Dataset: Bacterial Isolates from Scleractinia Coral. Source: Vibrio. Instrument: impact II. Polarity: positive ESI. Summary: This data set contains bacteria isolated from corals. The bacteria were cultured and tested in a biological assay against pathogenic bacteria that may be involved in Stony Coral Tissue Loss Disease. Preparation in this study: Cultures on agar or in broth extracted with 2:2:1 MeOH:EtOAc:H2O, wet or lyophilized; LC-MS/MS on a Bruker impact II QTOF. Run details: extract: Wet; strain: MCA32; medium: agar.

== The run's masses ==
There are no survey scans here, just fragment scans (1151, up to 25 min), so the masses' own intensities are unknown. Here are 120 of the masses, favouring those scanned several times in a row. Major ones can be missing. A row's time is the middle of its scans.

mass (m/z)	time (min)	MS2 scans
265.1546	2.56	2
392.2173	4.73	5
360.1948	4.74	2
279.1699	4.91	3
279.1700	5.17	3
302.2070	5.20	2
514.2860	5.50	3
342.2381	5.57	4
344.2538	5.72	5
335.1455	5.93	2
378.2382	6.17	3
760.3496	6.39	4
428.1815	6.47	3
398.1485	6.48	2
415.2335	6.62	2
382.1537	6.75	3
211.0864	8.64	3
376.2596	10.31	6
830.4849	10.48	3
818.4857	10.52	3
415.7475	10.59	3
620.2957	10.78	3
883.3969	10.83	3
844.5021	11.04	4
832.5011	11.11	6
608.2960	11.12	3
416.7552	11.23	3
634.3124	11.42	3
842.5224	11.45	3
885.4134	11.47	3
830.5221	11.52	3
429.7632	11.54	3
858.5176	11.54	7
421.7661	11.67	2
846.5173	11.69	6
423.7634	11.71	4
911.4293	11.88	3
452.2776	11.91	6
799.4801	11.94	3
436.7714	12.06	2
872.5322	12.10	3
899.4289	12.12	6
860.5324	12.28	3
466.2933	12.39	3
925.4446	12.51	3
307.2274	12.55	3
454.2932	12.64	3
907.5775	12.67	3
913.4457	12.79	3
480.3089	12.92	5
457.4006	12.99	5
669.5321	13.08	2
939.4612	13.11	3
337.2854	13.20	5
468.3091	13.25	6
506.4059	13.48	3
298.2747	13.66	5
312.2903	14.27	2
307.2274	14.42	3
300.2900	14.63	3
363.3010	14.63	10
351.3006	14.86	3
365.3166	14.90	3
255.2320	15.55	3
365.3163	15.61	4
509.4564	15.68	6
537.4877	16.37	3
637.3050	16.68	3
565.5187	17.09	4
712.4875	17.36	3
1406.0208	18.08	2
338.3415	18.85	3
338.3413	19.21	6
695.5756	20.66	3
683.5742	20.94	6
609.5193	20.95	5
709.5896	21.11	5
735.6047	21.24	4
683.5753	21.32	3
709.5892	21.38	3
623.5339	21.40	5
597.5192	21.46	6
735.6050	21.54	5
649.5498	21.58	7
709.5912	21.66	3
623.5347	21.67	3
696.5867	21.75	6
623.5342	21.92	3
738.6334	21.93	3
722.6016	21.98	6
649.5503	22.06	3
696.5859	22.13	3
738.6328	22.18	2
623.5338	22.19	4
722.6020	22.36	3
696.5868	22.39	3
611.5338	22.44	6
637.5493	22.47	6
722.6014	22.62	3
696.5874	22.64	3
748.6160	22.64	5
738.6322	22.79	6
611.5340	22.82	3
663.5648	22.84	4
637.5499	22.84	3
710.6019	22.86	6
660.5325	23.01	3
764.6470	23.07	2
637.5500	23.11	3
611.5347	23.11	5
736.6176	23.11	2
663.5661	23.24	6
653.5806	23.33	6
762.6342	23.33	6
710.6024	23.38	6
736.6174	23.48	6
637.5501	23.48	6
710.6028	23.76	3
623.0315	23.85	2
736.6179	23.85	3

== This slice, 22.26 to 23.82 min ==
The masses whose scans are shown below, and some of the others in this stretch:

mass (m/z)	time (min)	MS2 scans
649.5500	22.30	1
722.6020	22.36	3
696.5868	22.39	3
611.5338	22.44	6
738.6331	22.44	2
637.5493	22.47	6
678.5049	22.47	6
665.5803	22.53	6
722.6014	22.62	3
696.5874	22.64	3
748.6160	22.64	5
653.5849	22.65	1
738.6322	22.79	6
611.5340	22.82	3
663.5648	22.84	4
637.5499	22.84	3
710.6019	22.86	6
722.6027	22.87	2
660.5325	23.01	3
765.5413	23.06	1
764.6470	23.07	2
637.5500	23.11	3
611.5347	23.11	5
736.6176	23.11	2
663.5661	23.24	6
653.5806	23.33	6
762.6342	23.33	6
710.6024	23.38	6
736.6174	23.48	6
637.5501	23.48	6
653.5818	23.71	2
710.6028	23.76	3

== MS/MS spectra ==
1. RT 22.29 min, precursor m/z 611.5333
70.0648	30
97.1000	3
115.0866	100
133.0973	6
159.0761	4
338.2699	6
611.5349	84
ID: C36H71N2O5+; most likely C36H70N2O5 as [M+H]+. No structure assigned. (p = 0.97). Class: Carboxylic acids and derivatives.
Possible structures for C36H70N2O5 [M+H]+ (probability):
0.09 CCCCCCCCCCCCCCCC(=O)OC(CCCCCCC)CCCCCCC(=O)NC(CCCN)C(=O)O
0.06 CCCCCCCCCCCCCCCC(=O)OC(CCCCCCCCCCCC)CC(=O)NC(CCCN)C(=O)O (in silico)
0.85 something else
Peaks:
611.5349 C36H71N2O5+ precursor
338.2699 C20H36NO3+
159.0761 C6H11N2O3+
133.0973 C5H13N2O2+
115.0866 C5H11N2O+
70.0648 C4H8N+

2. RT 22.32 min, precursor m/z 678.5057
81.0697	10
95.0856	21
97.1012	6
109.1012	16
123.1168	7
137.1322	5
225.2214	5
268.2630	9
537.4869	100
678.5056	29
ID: phosphatidylethanolamine; PE 31:0; C36H72NO8P; [M+H]+. Sum composition; the individual chains are not resolved.
Peaks:
678.5056 C36H73NO8P+ precursor
537.4869 C34H65O4+
268.2630 C17H34NO+
225.2214 C15H29O+
137.1322 C10H17+
123.1168 C9H15+
109.1012 C8H13+
97.1012 C7H13+
95.0856 C7H11+
81.0697 C6H9+

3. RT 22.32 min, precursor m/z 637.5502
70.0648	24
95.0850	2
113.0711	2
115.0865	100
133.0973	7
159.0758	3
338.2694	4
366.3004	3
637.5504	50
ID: Composition C38H73N2O5+; not identified further. (p = 0.98). Class: Carboxylic acids and derivatives.
Peaks:
637.5504 C38H73N2O5+ precursor
133.0973 C5H13N2O2+
115.0865 C5H11N2O+
70.0648 C4H8N+

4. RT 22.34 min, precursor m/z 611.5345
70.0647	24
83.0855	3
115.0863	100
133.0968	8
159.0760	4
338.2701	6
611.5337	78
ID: C36H71N2O5+; most likely C36H70N2O5 as [M+H]+. No structure assigned. (p = 0.97). Class: Carboxylic acids and derivatives.
Possible structures for C36H70N2O5 [M+H]+ (probability):
0.09 CCCCCCCCCCCCCCCC(=O)OC(CCCCCCC)CCCCCCC(=O)NC(CCCN)C(=O)O
0.06 CCCCCCCCCCCCCCCC(=O)OC(CCCCCCCCCCCC)CC(=O)NC(CCCN)C(=O)O (in silico)
0.85 something else
Peaks:
611.5337 C36H71N2O5+ precursor
338.2701 C20H36NO3+
159.0760 C6H11N2O3+
133.0968 C5H13N2O2+
115.0863 C5H11N2O+
70.0647 C4H8N+

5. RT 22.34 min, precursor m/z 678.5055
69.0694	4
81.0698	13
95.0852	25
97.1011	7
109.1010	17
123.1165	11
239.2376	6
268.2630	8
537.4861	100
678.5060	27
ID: phosphatidylethanolamine; PE 31:0; C36H72NO8P; [M+H]+. Sum composition; the individual chains are not resolved.
Peaks:
678.5060 C36H73NO8P+ precursor
537.4861 C34H65O4+
268.2630 C17H34NO+
239.2376 C16H31O+
123.1165 C9H15+
109.1010 C8H13+
97.1011 C7H13+
95.0852 C7H11+
81.0698 C6H9+

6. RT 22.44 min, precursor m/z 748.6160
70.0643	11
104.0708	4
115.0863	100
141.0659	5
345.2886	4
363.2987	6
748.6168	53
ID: By mass alone: 141.0659 C6H9N2O2+, 115.0863 C5H11N2O+.

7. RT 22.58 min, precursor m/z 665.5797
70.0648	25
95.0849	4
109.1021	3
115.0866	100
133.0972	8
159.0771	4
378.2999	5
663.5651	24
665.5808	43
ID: [M+H]+ of C40H76N2O5; a weak lead is CCCCCCCCCC=CCCCCCCCCCC(=O)OC(CCCCCC)CCCCCCC(=O)NC(CCCN)C(=O)O or something close to it. (p = 0.53). Class: Carboxylic acids and derivatives.
Peaks:
665.5808 C40H77N2O5+ precursor
378.2999 C23H40NO3+
133.0972 C5H13N2O2+
115.0866 C5H11N2O+
70.0648 C4H8N+

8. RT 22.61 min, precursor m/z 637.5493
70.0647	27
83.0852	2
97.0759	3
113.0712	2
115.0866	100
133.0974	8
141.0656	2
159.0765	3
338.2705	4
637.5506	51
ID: C38H73N2O5+; most likely C38H72N2O5 as [M+H]+. No structure assigned. (p = 0.97). Class: Carboxylic acids and derivatives.
Possible structures for C38H72N2O5 [M+H]+ (probability):
0.12 CCCCCCCCC=CCCCCCCCC(=O)OC(CCCCCCC)CCCCCCC(=O)NC(CCCN)C(=O)O
0.04 CCCCCCC=CCCCCCCCC(=O)OC(CCCCCCCC)CCCCCCCC(=O)NC(CCCN)C(=O)O
0.04 CCCCCCCCC=CCCCCCCCC(=O)OC(CCCCCCCCCCCC)CC(=O)NC(CCCN)C(=O)O (in silico)
0.03 CCCCCCCCC=CCCCCCCCCCC(=O)OC(CCCCCC)CCCCCC(=O)NC(CCCN)C(=O)O
0.77 something else
Peaks:
637.5506 C38H73N2O5+ precursor
133.0974 C5H13N2O2+
115.0866 C5H11N2O+
70.0647 C4H8N+

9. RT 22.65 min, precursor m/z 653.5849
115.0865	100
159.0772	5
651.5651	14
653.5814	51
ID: C39H77N2O5+; most likely C39H76N2O5 as [M+H]+. No structure assigned. (p = 0.96). Class: Carboxylic acids and derivatives.
Possible structures for C39H76N2O5 [M+H]+ (probability):
0.15 CCCCCCCCCCCCCCCCC(=O)OC(CCCCCCCCCCCCCC)CC(=O)NC(CCCN)C(=O)O
0.06 CC(C)CCCCCCCCCCCCCC(=O)OC(CCCCCCCCCCCC(C)C)CC(=O)NC(CCCN)C(=O)O (in silico)
0.03 CCCCCCCCCCCCCCCCC(=O)OC(CCCCCCCC)CCCCCCCC(=O)NC(CCCN)C(=O)O
0.76 something else
Peaks:
653.5814 C39H77N2O5+ precursor
159.0772 C6H11N2O3+
115.0865 C5H11N2O+

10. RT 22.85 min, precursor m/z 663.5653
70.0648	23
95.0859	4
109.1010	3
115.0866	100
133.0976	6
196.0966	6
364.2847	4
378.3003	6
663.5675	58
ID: [M+H]+ of C40H74N2O5; a weak lead is CCCCCCCC=CCCCCCCCC(=O)OC(C=CCCCCCCCC)CCCCCCC(=O)NC(CCCN)C(=O)O or something close to it. (p = 0.52).
Possible structures for C40H74N2O5 [M+H]+ (probability):
0.09 CCCCCCCC=CCCCCCCCC(=O)OC(C=CCCCCCCCC)CCCCCCC(=O)NC(CCCN)C(=O)O
0.07 CCCCCC=CCC=CCCCCCCCC(=O)OC(CCCCCCCC)CCCCCCCC(=O)NC(CCCN)C(=O)O
0.06 CCCCC=CCC=CC(CCCCCCC(=O)NC(CCCN)C(=O)O)OC(=O)CCCCCCCCCCCCCCCCC
0.06 CCCCCC=CCC=CCCCCCCCCCC(=O)OC(CCCCCCC)CCCCCCC(=O)NC(CCCN)C(=O)O
0.05 CCCCCCC=CCC=CCCCCCCCC(=O)OC(CCCCCCCC)CCCCCCC(=O)NC(CCCN)C(=O)O
0.67 something else
Peaks:
663.5675 C40H75N2O5+ precursor
378.3003 C23H40NO3+
196.0966 C10H14NO3+
133.0976 C5H13N2O2+
115.0866 C5H11N2O+
70.0648 C4H8N+

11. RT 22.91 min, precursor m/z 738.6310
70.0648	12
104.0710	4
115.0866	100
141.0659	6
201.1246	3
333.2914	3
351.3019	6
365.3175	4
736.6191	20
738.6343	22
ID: By mass alone: 141.0659 C6H9N2O2+, 115.0866 C5H11N2O+, 70.0648 C4H8N+.

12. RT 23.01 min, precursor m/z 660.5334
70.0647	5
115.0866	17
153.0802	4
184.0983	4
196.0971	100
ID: Ion formula probably C44H70NO3+. (p = 0.62).
Possible structures for C44H69NO3 [M+H]+ (probability):
0.10 COc1c(C)c(CC=C(C)CCC=C(C)CCC=C(C)CCC=C(C)CCC=C(C)CCC=C(C)CCC=C(C)C)c(O)c(OC)c1N (in silico)
0.05 CNc1c(O)c(C)c(CC=C(C)CCC=C(C)CCC=C(C)CCC=C(C)CCC=C(C)CCC=C(C)CCC=C(C)C)c(O)c1OC (in silico)
0.85 something else
Peaks:
196.0971 C10H14NO3+
70.0647 C4H8N+

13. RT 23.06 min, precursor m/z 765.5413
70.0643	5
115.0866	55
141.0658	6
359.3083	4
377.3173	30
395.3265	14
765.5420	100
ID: By mass alone: 141.0658 C6H9N2O2+, 115.0866 C5H11N2O+.

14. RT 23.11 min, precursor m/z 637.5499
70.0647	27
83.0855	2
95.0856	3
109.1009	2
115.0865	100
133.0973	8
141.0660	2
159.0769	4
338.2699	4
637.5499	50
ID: C38H73N2O5+; most likely C38H72N2O5 as [M+H]+. No structure assigned. (p = 0.97). Class: Carboxylic acids and derivatives.
Possible structures for C38H72N2O5 [M+H]+ (probability):
0.12 CCCCCCCCC=CCCCCCCCC(=O)OC(CCCCCCC)CCCCCCC(=O)NC(CCCN)C(=O)O
0.04 CCCCCCC=CCCCCCCCC(=O)OC(CCCCCCCC)CCCCCCCC(=O)NC(CCCN)C(=O)O
0.04 CCCCCCCCC=CCCCCCCCC(=O)OC(CCCCCCCCCCCC)CC(=O)NC(CCCN)C(=O)O (in silico)
0.03 CCCCCCCCC=CCCCCCCCCCC(=O)OC(CCCCCC)CCCCCC(=O)NC(CCCN)C(=O)O
0.77 something else
Peaks:
637.5499 C38H73N2O5+ precursor
133.0973 C5H13N2O2+
115.0865 C5H11N2O+
70.0647 C4H8N+

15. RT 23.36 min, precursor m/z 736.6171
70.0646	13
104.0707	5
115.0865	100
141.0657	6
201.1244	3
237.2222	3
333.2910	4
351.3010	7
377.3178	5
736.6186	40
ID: By mass alone: 141.0657 C6H9N2O2+, 115.0865 C5H11N2O+, 70.0646 C4H8N+.

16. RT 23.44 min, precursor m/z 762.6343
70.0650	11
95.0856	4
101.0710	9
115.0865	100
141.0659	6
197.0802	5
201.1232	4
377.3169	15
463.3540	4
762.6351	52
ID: By mass alone: 141.0659 C6H9N2O2+, 115.0865 C5H11N2O+, 101.0710 C4H9N2O+, 70.0650 C4H8N+.

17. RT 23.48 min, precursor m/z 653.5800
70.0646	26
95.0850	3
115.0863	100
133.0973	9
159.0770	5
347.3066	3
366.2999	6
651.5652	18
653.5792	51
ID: C39H77N2O5+; most likely C39H76N2O5 as [M+H]+. No structure assigned. (p = 0.99). Class: Carboxylic acids and derivatives.
Possible structures for C39H76N2O5 [M+H]+ (probability):
0.15 CCCCCCCCCCCCCCCCC(=O)OC(CCCCCCCCCCCCCC)CC(=O)NC(CCCN)C(=O)O
0.06 CC(C)CCCCCCCCCCCCCC(=O)OC(CCCCCCCCCCCC(C)C)CC(=O)NC(CCCN)C(=O)O (in silico)
0.03 CCCCCCCCCCCCCCCCC(=O)OC(CCCCCCCC)CCCCCCCC(=O)NC(CCCN)C(=O)O
0.76 something else
Peaks:
653.5792 C39H77N2O5+ precursor
366.2999 C22H40NO3+
159.0770 C6H11N2O3+
133.0973 C5H13N2O2+
115.0863 C5H11N2O+
70.0646 C4H8N+

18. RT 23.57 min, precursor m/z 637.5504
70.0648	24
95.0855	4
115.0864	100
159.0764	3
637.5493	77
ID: C38H73N2O5+; most likely C38H72N2O5 as [M+H]+. No structure assigned. (p = 0.97). Class: Carboxylic acids and derivatives.
Possible structures for C38H72N2O5 [M+H]+ (probability):
0.12 CCCCCCCCC=CCCCCCCCC(=O)OC(CCCCCCC)CCCCCCC(=O)NC(CCCN)C(=O)O
0.04 CCCCCCC=CCCCCCCCC(=O)OC(CCCCCCCC)CCCCCCCC(=O)NC(CCCN)C(=O)O
0.04 CCCCCCCCC=CCCCCCCCC(=O)OC(CCCCCCCCCCCC)CC(=O)NC(CCCN)C(=O)O (in silico)
0.03 CCCCCCCCC=CCCCCCCCCCC(=O)OC(CCCCCC)CCCCCC(=O)NC(CCCN)C(=O)O
0.77 something else
Peaks:
637.5493 C38H73N2O5+ precursor
115.0864 C5H11N2O+
70.0648 C4H8N+

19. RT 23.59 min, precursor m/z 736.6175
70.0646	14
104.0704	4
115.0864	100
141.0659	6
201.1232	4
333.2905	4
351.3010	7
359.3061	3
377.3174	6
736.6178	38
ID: By mass alone: 141.0659 C6H9N2O2+, 115.0864 C5H11N2O+, 70.0646 C4H8N+.

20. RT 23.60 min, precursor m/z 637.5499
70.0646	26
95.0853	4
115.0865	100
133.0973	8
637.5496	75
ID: C38H73N2O5+; most likely C38H72N2O5 as [M+H]+. No structure assigned. (p = 0.97). Class: Carboxylic acids and derivatives.
Possible structures for C38H72N2O5 [M+H]+ (probability):
0.12 CCCCCCCCC=CCCCCCCCC(=O)OC(CCCCCCC)CCCCCCC(=O)NC(CCCN)C(=O)O
0.04 CCCCCCC=CCCCCCCCC(=O)OC(CCCCCCCC)CCCCCCCC(=O)NC(CCCN)C(=O)O
0.04 CCCCCCCCC=CCCCCCCCC(=O)OC(CCCCCCCCCCCC)CC(=O)NC(CCCN)C(=O)O (in silico)
0.03 CCCCCCCCC=CCCCCCCCCCC(=O)OC(CCCCCC)CCCCCC(=O)NC(CCCN)C(=O)O
0.77 something else
Peaks:
637.5496 C38H73N2O5+ precursor
133.0973 C5H13N2O2+
115.0865 C5H11N2O+
70.0646 C4H8N+

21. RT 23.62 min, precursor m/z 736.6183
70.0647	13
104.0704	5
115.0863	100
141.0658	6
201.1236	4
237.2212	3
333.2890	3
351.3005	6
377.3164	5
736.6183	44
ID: Ranked ion formulas (unconfirmed): C43H82N3O6+ 0.20. By mass alone: 141.0658 C6H9N2O2+, 115.0863 C5H11N2O+, 70.0647 C4H8N+.

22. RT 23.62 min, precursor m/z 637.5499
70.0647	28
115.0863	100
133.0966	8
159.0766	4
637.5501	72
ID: C38H73N2O5+; most likely C38H72N2O5 as [M+H]+. No structure assigned. (p = 0.97). Class: Carboxylic acids and derivatives.
Possible structures for C38H72N2O5 [M+H]+ (probability):
0.12 CCCCCCCCC=CCCCCCCCC(=O)OC(CCCCCCC)CCCCCCC(=O)NC(CCCN)C(=O)O
0.04 CCCCCCC=CCCCCCCCC(=O)OC(CCCCCCCC)CCCCCCCC(=O)NC(CCCN)C(=O)O
0.04 CCCCCCCCC=CCCCCCCCC(=O)OC(CCCCCCCCCCCC)CC(=O)NC(CCCN)C(=O)O (in silico)
0.03 CCCCCCCCC=CCCCCCCCCCC(=O)OC(CCCCCC)CCCCCC(=O)NC(CCCN)C(=O)O
0.77 something else
Peaks:
637.5501 C38H73N2O5+ precursor
159.0766 C6H11N2O3+
133.0966 C5H13N2O2+
115.0863 C5H11N2O+
70.0647 C4H8N+

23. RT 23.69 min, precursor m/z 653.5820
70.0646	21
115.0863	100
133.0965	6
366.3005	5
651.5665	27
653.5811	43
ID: C39H77N2O5+; most likely C39H76N2O5 as [M+H]+. No structure assigned. (p = 0.99). Class: Carboxylic acids and derivatives.
Possible structures for C39H76N2O5 [M+H]+ (probability):
0.15 CCCCCCCCCCCCCCCCC(=O)OC(CCCCCCCCCCCCCC)CC(=O)NC(CCCN)C(=O)O
0.06 CC(C)CCCCCCCCCCCCCC(=O)OC(CCCCCCCCCCCC(C)C)CC(=O)NC(CCCN)C(=O)O (in silico)
0.03 CCCCCCCCCCCCCCCCC(=O)OC(CCCCCCCC)CCCCCCCC(=O)NC(CCCN)C(=O)O
0.76 something else
Peaks:
653.5811 C39H77N2O5+ precursor
366.3005 C22H40NO3+
133.0965 C5H13N2O2+
115.0863 C5H11N2O+
70.0646 C4H8N+

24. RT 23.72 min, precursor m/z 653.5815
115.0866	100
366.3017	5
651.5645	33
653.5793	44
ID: C39H77N2O5+; most likely C39H76N2O5 as [M+H]+. No structure assigned. (p = 0.77). Class: Carboxylic acids and derivatives.
Possible structures for C39H76N2O5 [M+H]+ (probability):
0.22 5-amino-2-(9-undecanoyloxytricosanoylamino)pentanoic acid, CCCCCCCCCCCCCCC(CCCCCCCC(=O)NC(CCCN)C(=O)O)OC(=O)CCCCCCCCCC
0.07 5-amino-2-(9-decanoyloxytetracosanoylamino)pentanoic acid, CCCCCCCCCCCCCCCC(CCCCCCCC(=O)NC(CCCN)C(=O)O)OC(=O)CCCCCCCCC
0.06 5-amino-2-(9-dodecanoyloxydocosanoylamino)pentanoic acid, CCCCCCCCCCCCCC(CCCCCCCC(=O)NC(CCCN)C(=O)O)OC(=O)CCCCCCCCCCC
0.05 5-amino-2-(9-tridecanoyloxyhenicosanoylamino)pentanoic acid, CCCCCCCCCCCCC(=O)OC(CCCCCCCCCCCC)CCCCCCCC(=O)NC(CCCN)C(=O)O
0.05 5-amino-2-(9-tetradecanoyloxyicosanoylamino)pentanoic acid, CCCCCCCCCCCCCC(=O)OC(CCCCCCCCCCC)CCCCCCCC(=O)NC(CCCN)C(=O)O
0.55 something else
Peaks:
653.5793 C39H77N2O5+ precursor
366.3017 C22H40NO3+
115.0866 C5H11N2O+

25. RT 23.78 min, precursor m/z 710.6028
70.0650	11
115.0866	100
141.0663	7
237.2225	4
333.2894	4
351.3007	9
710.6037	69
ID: Ion formula probably C41H80N3O6+. (p = 0.60).
Peaks:
710.6037 C41H80N3O6+ precursor
351.3007 C21H39N2O2+
333.2894 C21H37N2O+
141.0663 C6H9N2O2+
115.0866 C5H11N2O+
70.0650 C4H8N+

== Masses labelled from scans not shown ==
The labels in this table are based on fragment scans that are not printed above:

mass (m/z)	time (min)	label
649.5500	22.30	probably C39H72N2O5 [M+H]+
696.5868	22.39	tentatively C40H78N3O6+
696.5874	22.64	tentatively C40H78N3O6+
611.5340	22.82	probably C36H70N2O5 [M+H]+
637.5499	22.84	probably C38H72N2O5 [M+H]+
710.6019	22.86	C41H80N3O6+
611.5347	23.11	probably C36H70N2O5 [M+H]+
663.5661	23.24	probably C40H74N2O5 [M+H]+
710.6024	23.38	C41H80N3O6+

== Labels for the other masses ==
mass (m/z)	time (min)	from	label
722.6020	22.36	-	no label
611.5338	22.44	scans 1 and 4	probably C36H70N2O5 [M+H]+
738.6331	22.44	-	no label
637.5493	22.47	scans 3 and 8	probably C38H72N2O5 [M+H]+
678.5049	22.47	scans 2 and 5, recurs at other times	PE 31:0, C36H72NO8P [M+H]+ (perhaps background, or a peak's tail)
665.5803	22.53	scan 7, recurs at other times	tentatively CCCCCCCCCC=CCCCCCCCCCC(=O)OC(CCCCCC)CCCCCCC(=O)NC(CCCN)C(=O)O or an isomer, C40H76N2O5 [M+H]+ (perhaps background, or a peak's tail)
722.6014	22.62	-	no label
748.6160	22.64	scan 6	no label
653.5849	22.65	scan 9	probably C39H76N2O5 [M+H]+
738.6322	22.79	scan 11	no label
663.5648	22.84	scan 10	tentatively CCCCCCCC=CCCCCCCCC(=O)OC(C=CCCCCCCCC)CCCCCCC(=O)NC(CCCN)C(=O)O or an isomer, C40H74N2O5 [M+H]+
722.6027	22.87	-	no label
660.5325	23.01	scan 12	tentatively C44H70NO3+
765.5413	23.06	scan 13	no label
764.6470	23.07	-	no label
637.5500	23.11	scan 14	probably C38H72N2O5 [M+H]+
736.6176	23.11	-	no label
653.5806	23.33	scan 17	probably C39H76N2O5 [M+H]+
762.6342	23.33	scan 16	no label
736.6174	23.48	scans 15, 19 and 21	no label
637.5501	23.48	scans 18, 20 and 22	probably C38H72N2O5 [M+H]+
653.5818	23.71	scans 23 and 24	probably C39H76N2O5 [M+H]+
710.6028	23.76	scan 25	tentatively C41H80N3O6+